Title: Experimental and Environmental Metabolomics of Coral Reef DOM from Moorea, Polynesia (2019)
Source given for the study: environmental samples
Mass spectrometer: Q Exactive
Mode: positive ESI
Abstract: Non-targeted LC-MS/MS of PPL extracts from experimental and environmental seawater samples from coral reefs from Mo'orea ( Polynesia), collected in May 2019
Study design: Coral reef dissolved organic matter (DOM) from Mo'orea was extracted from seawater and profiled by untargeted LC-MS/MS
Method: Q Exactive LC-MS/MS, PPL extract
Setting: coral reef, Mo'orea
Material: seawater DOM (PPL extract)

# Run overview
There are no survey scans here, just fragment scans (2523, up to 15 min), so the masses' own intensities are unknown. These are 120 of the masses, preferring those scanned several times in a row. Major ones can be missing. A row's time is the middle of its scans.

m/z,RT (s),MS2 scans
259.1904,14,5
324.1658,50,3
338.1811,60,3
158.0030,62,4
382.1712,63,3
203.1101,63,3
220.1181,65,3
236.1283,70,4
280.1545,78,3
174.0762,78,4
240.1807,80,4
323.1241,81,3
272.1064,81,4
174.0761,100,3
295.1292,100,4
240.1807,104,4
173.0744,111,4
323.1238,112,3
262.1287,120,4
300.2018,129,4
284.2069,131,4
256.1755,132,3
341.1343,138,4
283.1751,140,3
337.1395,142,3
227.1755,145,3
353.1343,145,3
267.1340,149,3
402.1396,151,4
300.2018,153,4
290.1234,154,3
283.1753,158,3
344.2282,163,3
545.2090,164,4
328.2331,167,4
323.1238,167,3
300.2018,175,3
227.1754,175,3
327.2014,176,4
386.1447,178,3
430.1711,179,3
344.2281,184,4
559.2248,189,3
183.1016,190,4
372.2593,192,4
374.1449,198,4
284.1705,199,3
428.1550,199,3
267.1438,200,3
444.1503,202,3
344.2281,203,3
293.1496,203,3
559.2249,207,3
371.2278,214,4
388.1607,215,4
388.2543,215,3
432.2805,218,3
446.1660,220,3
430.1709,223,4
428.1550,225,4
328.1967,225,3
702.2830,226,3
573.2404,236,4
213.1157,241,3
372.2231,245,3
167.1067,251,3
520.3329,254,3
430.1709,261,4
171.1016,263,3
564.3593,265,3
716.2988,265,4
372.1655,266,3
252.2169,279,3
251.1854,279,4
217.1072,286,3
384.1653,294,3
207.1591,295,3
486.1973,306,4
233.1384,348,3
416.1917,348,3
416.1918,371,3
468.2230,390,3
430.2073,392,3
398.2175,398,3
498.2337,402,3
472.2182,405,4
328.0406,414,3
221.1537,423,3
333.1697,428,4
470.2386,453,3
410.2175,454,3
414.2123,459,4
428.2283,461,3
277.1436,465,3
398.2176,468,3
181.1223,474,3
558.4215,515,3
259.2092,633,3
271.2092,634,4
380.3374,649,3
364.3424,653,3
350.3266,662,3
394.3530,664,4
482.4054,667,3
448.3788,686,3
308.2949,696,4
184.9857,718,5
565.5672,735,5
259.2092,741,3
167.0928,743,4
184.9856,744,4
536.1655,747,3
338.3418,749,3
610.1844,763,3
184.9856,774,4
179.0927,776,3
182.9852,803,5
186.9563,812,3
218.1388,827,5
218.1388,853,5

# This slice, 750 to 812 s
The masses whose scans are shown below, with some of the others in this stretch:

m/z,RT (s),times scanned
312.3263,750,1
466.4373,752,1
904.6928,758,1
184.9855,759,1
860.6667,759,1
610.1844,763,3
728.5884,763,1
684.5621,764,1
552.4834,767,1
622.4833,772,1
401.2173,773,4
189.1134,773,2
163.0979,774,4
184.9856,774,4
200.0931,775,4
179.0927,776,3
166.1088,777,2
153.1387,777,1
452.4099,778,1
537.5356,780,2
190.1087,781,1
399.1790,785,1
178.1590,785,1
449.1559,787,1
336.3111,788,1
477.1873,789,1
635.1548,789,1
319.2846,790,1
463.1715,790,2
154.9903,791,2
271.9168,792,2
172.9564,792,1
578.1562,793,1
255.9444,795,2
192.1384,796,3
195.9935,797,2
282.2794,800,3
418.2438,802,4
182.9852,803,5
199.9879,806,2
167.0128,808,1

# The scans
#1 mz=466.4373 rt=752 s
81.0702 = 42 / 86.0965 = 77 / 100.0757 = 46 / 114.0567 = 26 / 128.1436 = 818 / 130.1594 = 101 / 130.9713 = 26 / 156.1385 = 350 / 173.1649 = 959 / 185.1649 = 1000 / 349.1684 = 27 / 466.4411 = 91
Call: Tentative formulas, best first: C28H56N3O2+, score 0.80. If right, neutral C28H55N3O2, [M+H]+. If C28H56N3O2+: assigned product ions: 185.1649 C10H21N2O+, 173.1649 C9H21N2O+, 156.1385 C9H18NO+, 130.1594 C8H20N+, 128.1436 C8H18N+, 100.0757 C5H10NO+, 86.0965 C5H12N+, 81.0702 C6H9+. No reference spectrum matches.

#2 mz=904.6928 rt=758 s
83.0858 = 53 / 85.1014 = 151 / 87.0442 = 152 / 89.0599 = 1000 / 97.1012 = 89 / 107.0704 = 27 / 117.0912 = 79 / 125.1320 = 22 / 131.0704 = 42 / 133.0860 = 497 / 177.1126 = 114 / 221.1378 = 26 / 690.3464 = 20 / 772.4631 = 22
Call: Likely formula C46H94O15 ([M+NH4]+, ion C46H98NO15+). Class: Organooxygen compounds.
Peak formulas, by exact mass:
  177.1126 C8H17O4+
  133.0860 C6H13O3+
  131.0704 C6H11O3+
  117.0912 C6H13O2+
  97.1012 C7H13+
  89.0599 C4H9O2+
  87.0442 C4H7O2+
  85.1014 C6H13+
  83.0858 C6H11+
Ranked candidates for C46H94O15 [M+NH4]+:
  CCCCCCCCCCCCCCCCCCOCCOCCOCCOCCOCCOCCOCCOCCOCCOCCOCCOCCOCCOCCO (48%)
  none of these (52%)

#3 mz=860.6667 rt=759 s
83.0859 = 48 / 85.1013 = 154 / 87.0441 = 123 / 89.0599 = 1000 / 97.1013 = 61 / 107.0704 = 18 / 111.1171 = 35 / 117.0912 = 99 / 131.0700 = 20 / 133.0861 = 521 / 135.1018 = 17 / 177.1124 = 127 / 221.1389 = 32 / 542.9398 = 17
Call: [M+NH4]+ of C44H90O14; a weak lead is CCCCCCCCCCCCCCCCCCOCCOCCOCCOCCOCCOCCOCCOCCOCCOCCOCCOCCOCCO or something close to it.
Peak formulas, by exact mass:
  177.1124 C8H17O4+
  133.0861 C6H13O3+
  117.0912 C6H13O2+
  97.1013 C7H13+
  89.0599 C4H9O2+
  87.0441 C4H7O2+
  85.1013 C6H13+
  83.0859 C6H11+

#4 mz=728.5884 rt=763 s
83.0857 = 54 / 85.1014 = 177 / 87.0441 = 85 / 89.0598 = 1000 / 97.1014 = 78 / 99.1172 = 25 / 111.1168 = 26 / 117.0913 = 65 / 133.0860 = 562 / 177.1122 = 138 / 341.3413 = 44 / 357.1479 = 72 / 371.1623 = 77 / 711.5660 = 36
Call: [M+NH4]+ of C38H78O11; a weak lead is CCCCCCCCCCCCCCCCCCOCCOCCOCCOCCOCCOCCOCCOCCOCCOCCO or something close to it.
Peak formulas, by exact mass:
  341.3413 C22H45O2+
  117.0913 C6H13O2+
  97.1014 C7H13+
  87.0441 C4H7O2+
  85.1014 C6H13+
  83.0857 C6H11+

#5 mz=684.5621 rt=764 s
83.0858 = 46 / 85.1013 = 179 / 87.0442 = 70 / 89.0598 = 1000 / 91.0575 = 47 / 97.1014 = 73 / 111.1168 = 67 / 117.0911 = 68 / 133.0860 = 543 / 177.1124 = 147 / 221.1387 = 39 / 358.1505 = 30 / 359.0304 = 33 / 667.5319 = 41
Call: [M+NH4]+ of C36H74O10; probably CCCCCCCCCCCCCCCCCCOCCOCCOCCOCCOCCOCCOCCOCCOCCO or a near isomer. Class: Organooxygen compounds.
Peak formulas, by exact mass:
  117.0911 C6H13O2+
  111.1168 C8H15+
  97.1014 C7H13+
  87.0442 C4H7O2+
  85.1013 C6H13+
  83.0858 C6H11+

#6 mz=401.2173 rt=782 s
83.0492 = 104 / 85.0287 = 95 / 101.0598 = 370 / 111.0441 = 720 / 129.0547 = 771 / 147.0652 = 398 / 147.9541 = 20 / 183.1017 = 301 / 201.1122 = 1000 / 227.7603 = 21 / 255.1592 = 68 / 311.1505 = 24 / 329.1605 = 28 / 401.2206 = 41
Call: Composition C20H33O8+; not identified further.
Peak formulas, by exact mass:
  401.2206 C20H33O8+ (precursor)
  255.1592 C14H23O4+
  201.1122 C10H17O4+
  183.1017 C10H15O3+
  147.0652 C6H11O4+
  129.0547 C6H9O3+
  111.0441 C6H7O2+
  101.0598 C5H9O2+
  85.0287 C4H5O2+
  83.0492 C5H7O+

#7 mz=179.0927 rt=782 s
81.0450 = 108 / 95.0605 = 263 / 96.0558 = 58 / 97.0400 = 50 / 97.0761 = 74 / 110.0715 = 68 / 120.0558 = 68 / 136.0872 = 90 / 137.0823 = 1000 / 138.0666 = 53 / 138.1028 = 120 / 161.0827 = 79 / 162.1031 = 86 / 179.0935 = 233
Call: Composition C8H11N4O+; not identified further.
Peak formulas, by exact mass:
  179.0935 C8H11N4O+ (precursor)
  161.0827 C8H9N4+ (loss of H2O)
  138.0666 C6H8N3O+ (loss of C2H3N)
  137.0823 C6H9N4+ (loss of C2H2O)
  136.0872 C7H10N3+ (loss of HNCO)
  120.0558 C6H6N3+ (loss of C2H5NO)
  110.0715 C5H8N3+ (loss of C3H3NO)
  97.0761 C5H9N2+ (loss of C3H2N2O)
  97.0400 C4H5N2O+ (loss of C4H6N2)
  96.0558 C4H6N3+ (loss of C4H5NO)
  95.0605 C5H7N2+ (loss of C3H4N2O)
  81.0450 C4H5N2+ (loss of C4H6N2O)

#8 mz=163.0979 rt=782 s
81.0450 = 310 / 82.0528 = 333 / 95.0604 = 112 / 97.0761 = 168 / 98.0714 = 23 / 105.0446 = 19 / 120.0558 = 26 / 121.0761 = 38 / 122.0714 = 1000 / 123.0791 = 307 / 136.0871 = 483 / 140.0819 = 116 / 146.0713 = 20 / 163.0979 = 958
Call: Composition C8H11N4+; not identified further.
Peak formulas, by exact mass:
  163.0979 C8H11N4+ (precursor)
  136.0871 C7H10N3+ (loss of HCN)
  123.0791 C6H9N3+•
  122.0714 C6H8N3+ (loss of C2H3N)
  97.0761 C5H9N2+ (loss of C3H2N2)
  95.0604 C5H7N2+ (loss of C3H4N2)
  81.0450 C4H5N2+ (loss of C4H6N2)

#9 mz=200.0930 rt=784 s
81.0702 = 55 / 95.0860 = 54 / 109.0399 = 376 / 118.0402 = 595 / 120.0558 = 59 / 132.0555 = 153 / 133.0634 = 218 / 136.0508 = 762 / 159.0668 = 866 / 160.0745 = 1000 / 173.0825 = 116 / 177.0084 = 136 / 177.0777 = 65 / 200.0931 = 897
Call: Composition C10H10N5+; not identified further.
Peak formulas, by exact mass:
  200.0931 C10H10N5+ (precursor)
  173.0825 C9H9N4+ (loss of HCN)
  160.0745 C8H8N4+•
  159.0668 C8H7N4+ (loss of C2H3N)
  133.0634 C7H7N3+•
  132.0555 C7H6N3+ (loss of C3H4N2)
  120.0558 C6H6N3+ (loss of C4H4N2)
  118.0402 C6H4N3+ (loss of C4H6N2)

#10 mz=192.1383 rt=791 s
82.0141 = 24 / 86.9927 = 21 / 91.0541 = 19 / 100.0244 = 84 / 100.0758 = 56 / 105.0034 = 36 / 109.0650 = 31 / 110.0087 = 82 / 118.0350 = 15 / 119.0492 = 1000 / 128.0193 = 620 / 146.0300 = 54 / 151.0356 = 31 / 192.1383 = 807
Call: Composition C12H18NO+; not identified further.
Peak formulas, by exact mass:
  192.1383 C12H18NO+ (precursor)
  119.0492 C8H7O+ (loss of C4H11N)
  100.0758 C5H10NO+ (loss of C7H8)

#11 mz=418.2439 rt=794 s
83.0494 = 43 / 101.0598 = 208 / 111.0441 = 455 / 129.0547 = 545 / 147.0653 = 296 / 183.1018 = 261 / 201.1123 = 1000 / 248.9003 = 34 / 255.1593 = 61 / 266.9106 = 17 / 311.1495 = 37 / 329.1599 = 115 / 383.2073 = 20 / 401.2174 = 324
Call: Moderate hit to (AA-BD)2 cylic, C1CCCOC(=O)CCCCC(=O)OCCCCOC(=O)CCCCC(=O)O1; C20H32O8 as [M+NH4]+. The formula is firmer than the structure.
Peak formulas, by exact mass:
  401.2174 C20H33O8+ (loss of NH3)
  255.1593 C14H23O4+
  201.1123 C10H17O4+
  183.1018 C10H15O3+
  147.0653 C6H11O4+
  129.0547 C6H9O3+
  111.0441 C6H7O2+
  101.0598 C5H9O2+
  83.0494 C5H7O+

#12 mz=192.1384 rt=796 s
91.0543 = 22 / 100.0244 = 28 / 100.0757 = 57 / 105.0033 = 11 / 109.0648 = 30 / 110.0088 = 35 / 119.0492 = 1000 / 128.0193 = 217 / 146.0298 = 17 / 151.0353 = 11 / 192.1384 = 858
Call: Composition C12H18NO+; not identified further. Class: Benzene and substituted derivatives.
Peak formulas, by exact mass:
  192.1384 C12H18NO+ (precursor)
  119.0492 C8H7O+ (loss of C4H11N)
  100.0757 C5H10NO+ (loss of C7H8)

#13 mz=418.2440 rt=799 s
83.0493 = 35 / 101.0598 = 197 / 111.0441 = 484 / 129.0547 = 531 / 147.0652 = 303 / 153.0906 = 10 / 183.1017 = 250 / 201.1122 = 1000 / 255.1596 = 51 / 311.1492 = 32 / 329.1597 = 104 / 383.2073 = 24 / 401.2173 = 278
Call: Formula C20H32O8, ion [M+NH4]+. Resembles (AA-BD)2 cylic (O1CCCCOC(=O)CCCCC(=O)OCCCCOC(=O)CCCCC1=O) but not peak for peak; possibly an isomer.
Peak formulas, by exact mass:
  401.2173 C20H33O8+ (loss of NH3)
  255.1596 C14H23O4+
  201.1122 C10H17O4+
  183.1017 C10H15O3+
  147.0652 C6H11O4+
  129.0547 C6H9O3+
  111.0441 C6H7O2+
  101.0598 C5H9O2+
  83.0493 C5H7O+

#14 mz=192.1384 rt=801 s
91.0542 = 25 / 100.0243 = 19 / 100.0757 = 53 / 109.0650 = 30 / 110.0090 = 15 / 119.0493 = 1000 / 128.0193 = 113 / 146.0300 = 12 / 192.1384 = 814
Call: Composition C12H18NO+; not identified further. Class: Benzene and substituted derivatives.
Peak formulas, by exact mass:
  192.1384 C12H18NO+ (precursor)
  119.0493 C8H7O+ (loss of C4H11N)
  100.0757 C5H10NO+ (loss of C7H8)

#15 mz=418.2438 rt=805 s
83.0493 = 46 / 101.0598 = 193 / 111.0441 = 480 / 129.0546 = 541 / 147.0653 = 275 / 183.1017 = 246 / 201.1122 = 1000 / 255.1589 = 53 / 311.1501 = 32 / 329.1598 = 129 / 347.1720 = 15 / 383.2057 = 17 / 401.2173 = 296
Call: Tentative: (AA-BD)2 cylic (C20H32O8, [M+NH4]+), C1CCOC(=O)CCCCC(=O)OCCCCOC(=O)CCCCC(=O)OC1, or a close isomer.
Peak formulas, by exact mass:
  401.2173 C20H33O8+ (loss of NH3)
  255.1589 C14H23O4+
  201.1122 C10H17O4+
  183.1017 C10H15O3+
  147.0653 C6H11O4+
  129.0546 C6H9O3+
  111.0441 C6H7O2+
  101.0598 C5H9O2+
  83.0493 C5H7O+

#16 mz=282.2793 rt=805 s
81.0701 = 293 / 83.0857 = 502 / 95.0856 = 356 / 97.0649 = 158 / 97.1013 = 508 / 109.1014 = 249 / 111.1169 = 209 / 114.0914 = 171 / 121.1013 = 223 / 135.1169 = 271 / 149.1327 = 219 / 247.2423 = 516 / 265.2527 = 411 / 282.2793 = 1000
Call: C18H35NO, seen as [M+H]+: FA 18:1 amide.
Peak formulas, by exact mass:
  282.2793 C18H36NO+ (precursor)
  265.2527 C18H33O+ (loss of NH3)
  247.2423 C18H31+ (loss of H2O + NH3)
  149.1327 C11H17+
  135.1169 C10H15+
  121.1013 C9H13+
  114.0914 C6H12NO+
  111.1169 C8H15+
  109.1014 C8H13+
  97.1013 C7H13+
  97.0649 C6H9O+
  95.0856 C7H11+
  83.0857 C6H11+
  81.0701 C6H9+

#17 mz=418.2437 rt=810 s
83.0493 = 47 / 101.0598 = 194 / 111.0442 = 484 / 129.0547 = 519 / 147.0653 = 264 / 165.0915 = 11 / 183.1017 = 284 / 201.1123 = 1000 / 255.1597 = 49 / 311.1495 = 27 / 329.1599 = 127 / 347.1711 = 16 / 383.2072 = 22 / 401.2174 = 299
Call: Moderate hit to (AA-BD)2 cylic, O=C1CCCCC(=O)OCCCCOC(=O)CCCCC(=O)OCCCCO1; C20H32O8 as [M+NH4]+. The formula is firmer than the structure.
Peak formulas, by exact mass:
  401.2174 C20H33O8+ (loss of NH3)
  255.1597 C14H23O4+
  201.1123 C10H17O4+
  183.1017 C10H15O3+
  147.0653 C6H11O4+
  129.0547 C6H9O3+
  111.0442 C6H7O2+
  101.0598 C5H9O2+
  83.0493 C5H7O+

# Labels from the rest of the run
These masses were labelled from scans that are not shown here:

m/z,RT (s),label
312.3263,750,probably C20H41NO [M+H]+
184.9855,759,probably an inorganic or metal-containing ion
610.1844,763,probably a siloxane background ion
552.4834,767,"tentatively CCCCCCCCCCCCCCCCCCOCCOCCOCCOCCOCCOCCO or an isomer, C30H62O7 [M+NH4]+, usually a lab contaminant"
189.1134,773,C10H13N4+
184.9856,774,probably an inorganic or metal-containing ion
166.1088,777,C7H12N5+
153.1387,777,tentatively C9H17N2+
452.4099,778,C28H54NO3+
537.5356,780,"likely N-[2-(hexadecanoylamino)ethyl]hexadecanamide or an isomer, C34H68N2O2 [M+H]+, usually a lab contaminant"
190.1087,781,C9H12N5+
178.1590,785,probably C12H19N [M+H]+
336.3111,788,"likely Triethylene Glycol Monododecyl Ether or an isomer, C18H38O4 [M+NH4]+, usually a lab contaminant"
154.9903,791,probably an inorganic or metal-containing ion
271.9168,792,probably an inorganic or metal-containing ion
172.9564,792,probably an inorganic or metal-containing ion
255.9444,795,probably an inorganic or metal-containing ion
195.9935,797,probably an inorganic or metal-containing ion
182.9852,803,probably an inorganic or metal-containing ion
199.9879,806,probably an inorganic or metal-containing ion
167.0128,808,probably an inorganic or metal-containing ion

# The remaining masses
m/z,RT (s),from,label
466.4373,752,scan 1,no label
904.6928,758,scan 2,probably C46H94O15 [M+NH4]+
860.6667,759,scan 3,"tentatively CCCCCCCCCCCCCCCCCCOCCOCCOCCOCCOCCOCCOCCOCCOCCOCCOCCOCCOCCO or an isomer, C44H90O14 [M+NH4]+, usually a lab contaminant"
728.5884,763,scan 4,"tentatively CCCCCCCCCCCCCCCCCCOCCOCCOCCOCCOCCOCCOCCOCCOCCOCCO or an isomer, C38H78O11 [M+NH4]+, usually a lab contaminant"
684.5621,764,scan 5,"likely CCCCCCCCCCCCCCCCCCOCCOCCOCCOCCOCCOCCOCCOCCOCCO or an isomer, C36H74O10 [M+NH4]+, usually a lab contaminant"
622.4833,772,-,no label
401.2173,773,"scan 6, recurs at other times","C20H33O8+ (perhaps background, or a peak's tail)"
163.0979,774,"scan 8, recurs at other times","C8H11N4+ (perhaps background, or a peak's tail)"
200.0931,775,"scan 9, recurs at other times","C10H10N5+ (perhaps background, or a peak's tail)"
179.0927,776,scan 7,C8H11N4O+
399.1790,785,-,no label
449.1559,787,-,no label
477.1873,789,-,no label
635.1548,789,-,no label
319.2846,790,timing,"probably [M+H]+ of the molecule that gives 336.3111 (likely Triethylene Glycol Monododecyl Ether or an isomer), usually a lab contaminant"
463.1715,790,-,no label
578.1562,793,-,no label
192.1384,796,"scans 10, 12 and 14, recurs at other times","C12H18NO+ (perhaps background, or a peak's tail)"
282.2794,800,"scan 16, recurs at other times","putatively FA 18:1 amide, C18H35NO [M+H]+, usually a lab contaminant (perhaps background, or a peak's tail)"
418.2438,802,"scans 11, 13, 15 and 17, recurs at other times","tentatively (AA-BD)2 cylic or an isomer, C20H32O8 [M+NH4]+, usually a lab contaminant (perhaps background, or a peak's tail)"

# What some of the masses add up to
- At 788 s, 2 masses probably come from one molecule, likely Triethylene Glycol Monododecyl Ether or an isomer (C18H38O4), usually a lab contaminant: 336.3111 [M+NH4]+ and 319.2846 [M+H]+.